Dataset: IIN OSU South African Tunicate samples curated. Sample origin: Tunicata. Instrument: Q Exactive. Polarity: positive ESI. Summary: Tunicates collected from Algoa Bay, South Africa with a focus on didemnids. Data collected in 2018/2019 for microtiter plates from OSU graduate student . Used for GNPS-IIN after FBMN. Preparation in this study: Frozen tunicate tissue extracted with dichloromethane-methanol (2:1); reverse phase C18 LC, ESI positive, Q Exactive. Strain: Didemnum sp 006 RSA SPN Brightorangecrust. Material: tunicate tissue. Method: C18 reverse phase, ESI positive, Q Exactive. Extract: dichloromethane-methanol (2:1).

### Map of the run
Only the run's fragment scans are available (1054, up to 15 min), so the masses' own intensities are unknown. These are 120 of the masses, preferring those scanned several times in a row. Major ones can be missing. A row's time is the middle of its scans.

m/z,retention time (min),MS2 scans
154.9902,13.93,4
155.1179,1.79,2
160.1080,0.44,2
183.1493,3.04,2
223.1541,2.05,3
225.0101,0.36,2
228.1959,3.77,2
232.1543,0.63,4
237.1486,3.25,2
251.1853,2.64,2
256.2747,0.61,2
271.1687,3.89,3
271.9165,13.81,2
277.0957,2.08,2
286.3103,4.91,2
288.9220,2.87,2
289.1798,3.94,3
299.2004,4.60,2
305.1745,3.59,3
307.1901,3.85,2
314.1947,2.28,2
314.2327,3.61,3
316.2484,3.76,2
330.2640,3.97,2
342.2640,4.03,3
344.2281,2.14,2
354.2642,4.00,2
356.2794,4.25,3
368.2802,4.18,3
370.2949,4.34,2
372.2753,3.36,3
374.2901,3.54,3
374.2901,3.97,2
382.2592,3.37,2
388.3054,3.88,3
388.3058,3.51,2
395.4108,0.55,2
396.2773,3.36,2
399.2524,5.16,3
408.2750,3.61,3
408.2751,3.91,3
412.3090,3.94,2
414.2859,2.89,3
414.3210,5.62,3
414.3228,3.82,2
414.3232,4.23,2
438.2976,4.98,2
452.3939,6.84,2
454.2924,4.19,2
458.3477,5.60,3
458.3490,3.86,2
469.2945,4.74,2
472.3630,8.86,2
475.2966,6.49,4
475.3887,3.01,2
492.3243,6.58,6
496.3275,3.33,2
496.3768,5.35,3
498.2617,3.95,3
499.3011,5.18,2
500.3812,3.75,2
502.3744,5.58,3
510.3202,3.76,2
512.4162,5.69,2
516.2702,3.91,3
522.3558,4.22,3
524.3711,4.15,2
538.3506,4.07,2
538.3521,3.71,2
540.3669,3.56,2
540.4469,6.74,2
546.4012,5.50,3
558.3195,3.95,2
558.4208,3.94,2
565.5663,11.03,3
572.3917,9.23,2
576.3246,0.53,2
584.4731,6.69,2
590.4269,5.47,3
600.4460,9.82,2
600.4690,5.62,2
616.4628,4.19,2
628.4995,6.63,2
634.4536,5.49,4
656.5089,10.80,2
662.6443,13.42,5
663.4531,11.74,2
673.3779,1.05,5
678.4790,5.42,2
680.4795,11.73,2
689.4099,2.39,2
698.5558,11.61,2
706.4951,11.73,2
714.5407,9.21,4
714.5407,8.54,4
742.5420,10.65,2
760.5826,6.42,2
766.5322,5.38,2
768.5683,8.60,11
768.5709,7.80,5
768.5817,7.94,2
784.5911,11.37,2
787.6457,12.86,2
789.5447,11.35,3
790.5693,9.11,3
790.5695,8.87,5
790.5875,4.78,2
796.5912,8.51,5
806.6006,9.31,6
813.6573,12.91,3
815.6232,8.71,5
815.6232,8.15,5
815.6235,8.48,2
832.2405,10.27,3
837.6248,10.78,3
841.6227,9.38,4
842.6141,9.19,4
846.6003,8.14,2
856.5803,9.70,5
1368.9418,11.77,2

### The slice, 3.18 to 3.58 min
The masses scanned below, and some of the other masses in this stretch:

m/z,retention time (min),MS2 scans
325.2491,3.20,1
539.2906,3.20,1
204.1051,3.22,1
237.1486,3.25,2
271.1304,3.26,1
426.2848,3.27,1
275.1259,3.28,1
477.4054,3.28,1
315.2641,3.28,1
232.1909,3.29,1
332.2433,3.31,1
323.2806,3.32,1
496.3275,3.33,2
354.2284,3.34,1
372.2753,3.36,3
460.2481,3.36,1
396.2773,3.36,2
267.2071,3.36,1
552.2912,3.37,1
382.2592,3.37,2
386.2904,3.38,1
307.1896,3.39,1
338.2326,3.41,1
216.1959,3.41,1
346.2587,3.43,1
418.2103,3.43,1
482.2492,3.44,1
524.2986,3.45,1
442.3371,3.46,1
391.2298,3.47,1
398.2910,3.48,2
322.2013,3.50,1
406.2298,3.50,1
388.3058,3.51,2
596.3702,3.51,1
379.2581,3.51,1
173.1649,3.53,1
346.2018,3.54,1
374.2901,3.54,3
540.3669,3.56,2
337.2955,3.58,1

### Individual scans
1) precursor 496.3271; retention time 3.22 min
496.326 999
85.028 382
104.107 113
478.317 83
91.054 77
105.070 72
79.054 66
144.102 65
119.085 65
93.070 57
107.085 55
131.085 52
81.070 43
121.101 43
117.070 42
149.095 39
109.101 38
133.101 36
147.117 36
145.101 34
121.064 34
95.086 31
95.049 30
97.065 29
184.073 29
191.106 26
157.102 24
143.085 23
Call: C27H46NO7+; most likely C27H45NO7 as [M+H]+. No structure assigned.
Annotated peaks:
  496.326 C27H46NO7+ (precursor)
  478.317 C27H44NO6+ (loss of H2O)
  191.106 C12H15O2+
  157.102 C12H13+
  149.095 C10H13O+
  147.117 C11H15+
  145.101 C11H13+
  144.102 C7H14NO2+
  143.085 C11H11+
  133.101 C10H13+
  131.085 C10H11+
  121.101 C9H13+
  121.064 C8H9O+
  119.085 C9H11+
  117.070 C9H9+
  109.101 C8H13+
  107.085 C8H11+
  105.070 C8H9+
  104.107 C5H14NO+
  97.065 C6H9O+
  95.086 C7H11+
  95.049 C6H7O+
  93.070 C7H9+
  91.054 C7H7+
  85.028 C4H5O2+
  81.070 C6H9+
  79.054 C6H7+

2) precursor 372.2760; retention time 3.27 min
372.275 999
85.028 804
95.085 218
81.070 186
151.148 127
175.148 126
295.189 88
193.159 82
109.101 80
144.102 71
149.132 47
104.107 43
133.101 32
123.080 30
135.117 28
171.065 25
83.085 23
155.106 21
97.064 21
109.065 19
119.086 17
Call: acylcarnitine; CAR 13:1;O; C20H37NO5; [M+H]+.
Annotated peaks:
  372.275 C20H38NO5+ (precursor)
  295.189 C17H27O4+
  193.159 C13H21O+ (loss of C7H17NO4)
  175.148 C13H19+
  151.148 C11H19+
  149.132 C11H17+
  144.102 C7H14NO2+
  133.101 C10H13+
  109.101 C8H13+
  104.107 C5H14NO+
  95.085 C7H11+
  85.028 C4H5O2+
  81.070 C6H9+

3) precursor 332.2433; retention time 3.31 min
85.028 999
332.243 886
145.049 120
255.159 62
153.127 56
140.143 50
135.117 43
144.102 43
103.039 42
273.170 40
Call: [M+H]+ of CAR 10:0;O, C17H33NO5 (rule-based lipid annotation). The places of the oxygens and of any double bond are not determined.
Annotated peaks:
  332.243 C17H34NO5+ (precursor)
  255.159 C14H23O4+
  153.127 C10H17O+ (loss of C7H17NO4)
  145.049 C6H9O4+ (loss of C11H25NO)
  144.102 C7H14NO2+ (loss of C10H20O3)
  140.143 C9H18N+ (loss of C8H16O5)
  135.117 C10H15+
  103.039 C4H7O3+
  85.028 C4H5O2+

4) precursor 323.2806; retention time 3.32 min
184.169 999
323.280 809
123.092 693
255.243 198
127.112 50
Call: C18H35N4O+; most likely C18H34N4O as [M+H]+. No structure assigned.
Annotated peaks:
  323.280 C18H35N4O+ (precursor)
  255.243 C15H31N2O+ (loss of C3H4N2)
  184.169 C11H22NO+ (loss of C7H13N3)
  127.112 C8H15O+ (loss of C10H20N4)
  123.092 C7H11N2+

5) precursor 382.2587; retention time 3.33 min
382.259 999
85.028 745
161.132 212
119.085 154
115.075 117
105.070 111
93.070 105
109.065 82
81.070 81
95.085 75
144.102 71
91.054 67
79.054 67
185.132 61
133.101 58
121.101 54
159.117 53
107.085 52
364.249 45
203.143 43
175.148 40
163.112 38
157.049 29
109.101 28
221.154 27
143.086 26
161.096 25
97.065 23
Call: Level 3: CAR 14:3;O | C21H35NO5 | [M+H]+.
Annotated peaks:
  382.259 C21H36NO5+ (precursor)
  364.249 C21H34NO4+ (loss of H2O)
  203.143 C14H19O+ (loss of C7H17NO4)
  185.132 C14H17+
  175.148 C13H19+
  163.112 C11H15O+
  161.132 C12H17+
  159.117 C12H15+
  144.102 C7H14NO2+
  133.101 C10H13+
  121.101 C9H13+
  119.085 C9H11+
  115.075 C6H11O2+
  109.065 C7H9O+
  107.085 C8H11+
  105.070 C8H9+
  95.085 C7H11+
  93.070 C7H9+
  91.054 C7H7+
  85.028 C4H5O2+
  81.070 C6H9+
  79.054 C6H7+

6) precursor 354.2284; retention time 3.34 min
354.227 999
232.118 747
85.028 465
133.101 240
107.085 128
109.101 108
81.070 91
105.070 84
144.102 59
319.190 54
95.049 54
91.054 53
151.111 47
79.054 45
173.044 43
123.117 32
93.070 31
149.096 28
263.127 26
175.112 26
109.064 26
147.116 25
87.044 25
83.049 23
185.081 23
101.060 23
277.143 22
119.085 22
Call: Level 3: CAR 12:3;O | C19H31NO5 | [M+H]+. Only the carbons, unsaturation and extra oxygens of the chain are known.
Annotated peaks:
  354.227 C19H32NO5+ (precursor)
  319.190 C19H27O4+ (loss of H2O + NH3)
  232.118 C10H18NO5+ (loss of C9H14)
  173.044 C7H9O5+ (loss of C12H23N)
  151.111 C10H15O+
  144.102 C7H14NO2+
  133.101 C10H13+
  123.117 C9H15+
  109.101 C8H13+
  107.085 C8H11+
  105.070 C8H9+
  95.049 C6H7O+
  93.070 C7H9+
  91.054 C7H7+
  85.028 C4H5O2+
  81.070 C6H9+
  79.054 C6H7+

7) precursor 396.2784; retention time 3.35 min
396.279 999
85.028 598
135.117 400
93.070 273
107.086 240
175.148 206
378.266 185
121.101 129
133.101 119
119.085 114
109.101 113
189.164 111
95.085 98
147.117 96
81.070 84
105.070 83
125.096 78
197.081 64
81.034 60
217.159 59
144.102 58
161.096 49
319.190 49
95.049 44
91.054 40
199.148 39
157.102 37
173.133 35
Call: Neutral losses: H2O to 378.266. Small ions: 173.133 C13H17+, 157.102 C12H13+, 147.117 C11H15+, 135.117 C10H15+, 133.101 C10H13+, 125.096 C8H13O+, 121.101 C9H13+, 119.085 C9H11+, 109.101 C8H13+, 107.086 C8H11+, 105.070 C8H9+, 95.085 C7H11+, 95.049 C6H7O+, 93.070 C7H9+, 91.054 C7H7+, 85.028 C4H5O2+, 81.070 C6H9+, 81.034 C5H5O+. Ranked ion formulas (unconfirmed): C19H42NO5S+ 0.26.

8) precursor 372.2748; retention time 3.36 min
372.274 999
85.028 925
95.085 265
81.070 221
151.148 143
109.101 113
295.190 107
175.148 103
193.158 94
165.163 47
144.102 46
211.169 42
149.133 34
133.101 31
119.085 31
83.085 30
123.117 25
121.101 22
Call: Lipid: CAR 13:1;O (C20H37NO5, [M+H]+).
Annotated peaks:
  372.274 C20H38NO5+ (precursor)
  295.190 C17H27O4+
  211.169 C13H23O2+ (loss of C7H15NO3)
  193.158 C13H21O+ (loss of C7H17NO4)
  175.148 C13H19+
  165.163 C12H21+
  151.148 C11H19+
  144.102 C7H14NO2+
  109.101 C8H13+
  95.085 C7H11+
  85.028 C4H5O2+
  81.070 C6H9+

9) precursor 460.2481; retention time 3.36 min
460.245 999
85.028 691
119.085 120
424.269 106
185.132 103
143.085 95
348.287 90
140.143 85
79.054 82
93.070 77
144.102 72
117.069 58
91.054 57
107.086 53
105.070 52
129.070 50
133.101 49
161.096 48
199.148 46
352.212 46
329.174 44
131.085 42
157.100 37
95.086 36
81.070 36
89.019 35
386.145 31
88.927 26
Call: Ranked ion formulas (unconfirmed): C29H34NO4+ 0.57; C21H38N3O6S+ 0.19. If C29H34NO4+: assigned ions: 329.174 C20H25O4+, 199.148 C15H19+, 185.132 C14H17+, 161.096 C11H13O+, 157.100 C12H13+, 144.102 C7H14NO2+, 143.085 C11H11+, 140.143 C9H18N+, 133.101 C10H13+, 131.085 C10H11+, 129.070 C10H9+, 119.085 C9H11+, 117.069 C9H9+, 107.086 C8H11+, 105.070 C8H9+, 95.086 C7H11+, 93.070 C7H9+, 91.054 C7H7+, 85.028 C4H5O2+, 81.070 C6H9+, 79.054 C6H7+.

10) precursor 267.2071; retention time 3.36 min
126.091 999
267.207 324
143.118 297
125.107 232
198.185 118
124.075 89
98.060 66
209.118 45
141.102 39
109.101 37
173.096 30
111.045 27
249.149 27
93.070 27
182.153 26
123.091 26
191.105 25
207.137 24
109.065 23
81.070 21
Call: Small ions: 125.107 C7H13N2+, 98.060 C5H8NO+. Ranked ion formulas (unconfirmed): C15H27N2O2+ 0.45.

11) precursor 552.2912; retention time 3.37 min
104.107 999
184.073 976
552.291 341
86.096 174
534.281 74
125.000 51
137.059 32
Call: Small ions: 104.107 C5H14NO+, 86.096 C5H12N+. Ranked ion formulas (unconfirmed): C30H43NNaO7+ 0.35.

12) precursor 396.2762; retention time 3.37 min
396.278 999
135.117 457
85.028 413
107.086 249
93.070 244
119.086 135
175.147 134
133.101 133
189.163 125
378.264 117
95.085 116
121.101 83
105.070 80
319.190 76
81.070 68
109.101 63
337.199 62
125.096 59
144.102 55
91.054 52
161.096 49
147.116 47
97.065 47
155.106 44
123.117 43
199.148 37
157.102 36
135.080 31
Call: [M+H]+ of CAR 15:3;O, C22H37NO5 (rule-based lipid annotation).
Annotated peaks:
  396.278 C22H38NO5+ (precursor)
  378.264 C22H36NO4+ (loss of H2O)
  319.190 C19H27O4+
  199.148 C15H19+
  189.163 C14H21+
  175.147 C13H19+
  161.096 C11H13O+
  157.102 C12H13+
  155.106 C9H15O2+
  147.116 C11H15+
  144.102 C7H14NO2+
  135.117 C10H15+
  135.080 C9H11O+
  133.101 C10H13+
  125.096 C8H13O+
  123.117 C9H15+
  121.101 C9H13+
  119.086 C9H11+
  109.101 C8H13+
  107.086 C8H11+
  105.070 C8H9+
  97.065 C6H9O+
  95.085 C7H11+
  93.070 C7H9+
  91.054 C7H7+
  85.028 C4H5O2+
  81.070 C6H9+

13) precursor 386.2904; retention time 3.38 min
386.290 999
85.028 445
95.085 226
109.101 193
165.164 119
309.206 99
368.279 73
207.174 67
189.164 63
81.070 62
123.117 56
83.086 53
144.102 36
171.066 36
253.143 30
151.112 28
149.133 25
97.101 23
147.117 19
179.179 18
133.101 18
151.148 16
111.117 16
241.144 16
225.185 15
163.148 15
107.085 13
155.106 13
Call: CAR 14:1;O, C21H39NO5, [M+H]+; acylcarnitine by its class-specific fragments.
Annotated peaks:
  386.290 C21H40NO5+ (precursor)
  368.279 C21H38NO4+ (loss of H2O)
  309.206 C18H29O4+
  207.174 C14H23O+ (loss of C7H17NO4)
  189.164 C14H21+
  179.179 C13H23+
  171.066 C8H11O4+
  165.164 C12H21+
  151.112 C10H15O+
  149.133 C11H17+
  147.117 C11H15+
  144.102 C7H14NO2+
  123.117 C9H15+
  109.101 C8H13+
  97.101 C7H13+
  95.085 C7H11+
  85.028 C4H5O2+
  83.086 C6H11+
  81.070 C6H9+

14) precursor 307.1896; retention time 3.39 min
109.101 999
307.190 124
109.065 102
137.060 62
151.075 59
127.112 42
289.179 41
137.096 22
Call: Composition C18H27O4+; not identified further.
Annotated peaks:
  307.190 C18H27O4+ (precursor)
  289.179 C18H25O3+ (loss of H2O)
  151.075 C9H11O2+ (loss of C9H16O2)
  137.060 C8H9O2+ (loss of C10H18O2)
  127.112 C8H15O+ (loss of C10H12O3)
  109.101 C8H13+ (loss of C10H14O4)
  109.065 C7H9O+ (loss of C11H18O3)

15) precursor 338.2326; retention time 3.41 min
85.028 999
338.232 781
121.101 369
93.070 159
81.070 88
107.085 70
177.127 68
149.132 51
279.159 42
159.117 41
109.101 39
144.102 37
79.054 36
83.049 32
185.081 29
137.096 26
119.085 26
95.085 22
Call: acylcarnitine; CAR 12:3; C19H31NO4; [M+H]+.
Annotated peaks:
  338.232 C19H32NO4+ (precursor)
  279.159 C16H23O4+ (loss of C3H9N)
  177.127 C12H17O+ (loss of C7H15NO3)
  159.117 C12H15+ (loss of C7H17NO4)
  149.132 C11H17+ (loss of C8H15NO4)
  121.101 C9H13+
  107.085 C8H11+
  93.070 C7H9+
  85.028 C4H5O2+
  81.070 C6H9+

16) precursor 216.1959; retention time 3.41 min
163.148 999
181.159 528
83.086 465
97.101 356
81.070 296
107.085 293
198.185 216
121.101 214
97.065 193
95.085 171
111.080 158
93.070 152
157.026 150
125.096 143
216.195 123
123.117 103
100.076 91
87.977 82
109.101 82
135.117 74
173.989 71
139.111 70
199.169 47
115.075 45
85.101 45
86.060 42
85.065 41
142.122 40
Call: Composition C12H26NO2+; not identified further.
Annotated peaks:
  216.195 C12H26NO2+ (precursor)
  199.169 C12H23O2+ (loss of NH3)
  198.185 C12H24NO+ (loss of H2O)
  181.159 C12H21O+ (loss of H2O + NH3)
  163.148 C12H19+ (loss of 2 H2O + NH3)
  139.111 C9H15O+
  135.117 C10H15+
  123.117 C9H15+
  121.101 C9H13+
  115.075 C6H11O2+ (loss of C6H15N)
  111.080 C7H11O+
  109.101 C8H13+
  107.085 C8H11+
  100.076 C5H10NO+ (loss of C7H16O)
  97.101 C7H13+ (loss of C5H13NO2)
  97.065 C6H9O+
  95.085 C7H11+
  93.070 C7H9+
  86.060 C4H8NO+ (loss of C8H18O)
  85.101 C6H13+ (loss of C6H13NO2)
  85.065 C5H9O+ (loss of C7H17NO)
  83.086 C6H11+ (loss of C6H15NO2)
  81.070 C6H9+

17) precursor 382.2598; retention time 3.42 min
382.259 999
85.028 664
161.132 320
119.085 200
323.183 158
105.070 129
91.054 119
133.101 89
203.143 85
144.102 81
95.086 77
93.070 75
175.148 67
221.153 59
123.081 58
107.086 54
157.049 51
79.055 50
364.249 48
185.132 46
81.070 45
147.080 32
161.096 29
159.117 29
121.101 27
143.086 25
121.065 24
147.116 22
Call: [M+H]+ of CAR 14:3;O, C21H35NO5 (rule-based lipid annotation).
Annotated peaks:
  382.259 C21H36NO5+ (precursor)
  364.249 C21H34NO4+ (loss of H2O)
  323.183 C18H27O5+ (loss of C3H9N)
  221.153 C14H21O2+ (loss of C7H15NO3)
  203.143 C14H19O+ (loss of C7H17NO4)
  185.132 C14H17+
  175.148 C13H19+
  161.132 C12H17+
  161.096 C11H13O+
  159.117 C12H15+
  157.049 C7H9O4+
  147.080 C10H11O+
  144.102 C7H14NO2+
  133.101 C10H13+
  123.081 C8H11O+
  121.101 C9H13+
  119.085 C9H11+
  107.086 C8H11+
  105.070 C8H9+
  95.086 C7H11+
  93.070 C7H9+
  91.054 C7H7+
  85.028 C4H5O2+
  81.070 C6H9+
  79.055 C6H7+

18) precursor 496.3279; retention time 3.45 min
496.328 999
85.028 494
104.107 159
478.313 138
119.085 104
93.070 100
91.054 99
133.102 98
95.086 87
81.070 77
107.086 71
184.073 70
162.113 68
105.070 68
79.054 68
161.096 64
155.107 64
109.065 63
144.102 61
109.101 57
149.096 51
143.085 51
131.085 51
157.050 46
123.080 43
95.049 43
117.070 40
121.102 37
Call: C27H46NO7+; most likely C27H45NO7 as [M+H]+. No structure assigned.
Annotated peaks:
  496.328 C27H46NO7+ (precursor)
  162.113 C7H16NO3+
  161.096 C11H13O+
  157.050 C7H9O4+
  155.107 C9H15O2+
  149.096 C10H13O+
  144.102 C7H14NO2+
  143.085 C11H11+
  133.102 C10H13+
  131.085 C10H11+
  123.080 C8H11O+
  121.102 C9H13+
  119.085 C9H11+
  117.070 C9H9+
  109.101 C8H13+
  109.065 C7H9O+
  107.086 C8H11+
  105.070 C8H9+
  104.107 C5H14NO+
  95.086 C7H11+
  95.049 C6H7O+
  93.070 C7H9+
  91.054 C7H7+
  85.028 C4H5O2+
  81.070 C6H9+
  79.054 C6H7+

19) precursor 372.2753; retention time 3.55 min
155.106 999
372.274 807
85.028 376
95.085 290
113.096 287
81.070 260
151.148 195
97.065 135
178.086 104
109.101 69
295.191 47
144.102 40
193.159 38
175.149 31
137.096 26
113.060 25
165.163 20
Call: Ion formula probably C20H38NO5+.
Annotated peaks:
  372.274 C20H38NO5+ (precursor)
  295.191 C17H27O4+
  178.086 C10H12NO2+
  155.106 C9H15O2+
  151.148 C11H19+
  144.102 C7H14NO2+
  113.096 C7H13O+
  109.101 C8H13+
  97.065 C6H9O+
  95.085 C7H11+
  85.028 C4H5O2+
  81.070 C6H9+

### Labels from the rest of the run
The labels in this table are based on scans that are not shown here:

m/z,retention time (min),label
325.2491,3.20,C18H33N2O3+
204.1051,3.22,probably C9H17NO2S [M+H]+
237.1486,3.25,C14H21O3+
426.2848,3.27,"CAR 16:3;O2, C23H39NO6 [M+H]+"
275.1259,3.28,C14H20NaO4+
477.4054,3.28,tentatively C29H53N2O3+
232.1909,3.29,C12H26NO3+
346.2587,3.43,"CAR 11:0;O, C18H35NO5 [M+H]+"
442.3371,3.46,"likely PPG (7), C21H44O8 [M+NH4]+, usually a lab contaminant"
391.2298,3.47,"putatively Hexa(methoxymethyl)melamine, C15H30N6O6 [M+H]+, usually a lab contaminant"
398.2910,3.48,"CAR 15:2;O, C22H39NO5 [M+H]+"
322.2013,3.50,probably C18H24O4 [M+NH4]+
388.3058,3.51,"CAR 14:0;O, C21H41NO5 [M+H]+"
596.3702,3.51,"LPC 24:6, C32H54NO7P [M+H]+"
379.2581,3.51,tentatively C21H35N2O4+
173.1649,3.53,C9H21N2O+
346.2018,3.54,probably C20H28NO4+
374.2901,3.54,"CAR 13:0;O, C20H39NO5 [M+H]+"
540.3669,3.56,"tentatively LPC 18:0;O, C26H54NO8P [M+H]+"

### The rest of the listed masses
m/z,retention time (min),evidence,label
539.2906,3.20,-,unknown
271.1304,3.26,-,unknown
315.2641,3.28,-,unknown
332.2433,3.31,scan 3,"CAR 10:0;O, C17H33NO5 [M+H]+"
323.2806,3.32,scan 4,probably C18H34N4O [M+H]+
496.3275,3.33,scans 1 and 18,probably C27H45NO7 [M+H]+
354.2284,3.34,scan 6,"CAR 12:3;O, C19H31NO5 [M+H]+"
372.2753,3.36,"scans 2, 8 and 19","CAR 13:1;O, C20H37NO5 [M+H]+"
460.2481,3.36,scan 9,unknown
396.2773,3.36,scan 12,"CAR 15:3;O, C22H37NO5 [M+H]+"
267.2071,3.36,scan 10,unknown
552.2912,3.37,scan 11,unknown
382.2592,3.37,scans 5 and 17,"CAR 14:3;O, C21H35NO5 [M+H]+"
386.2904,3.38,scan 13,"CAR 14:1;O, C21H39NO5 [M+H]+"
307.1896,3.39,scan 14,C18H27O4+
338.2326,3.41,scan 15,"CAR 12:3, C19H31NO4 [M+H]+"
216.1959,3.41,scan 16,C12H26NO2+
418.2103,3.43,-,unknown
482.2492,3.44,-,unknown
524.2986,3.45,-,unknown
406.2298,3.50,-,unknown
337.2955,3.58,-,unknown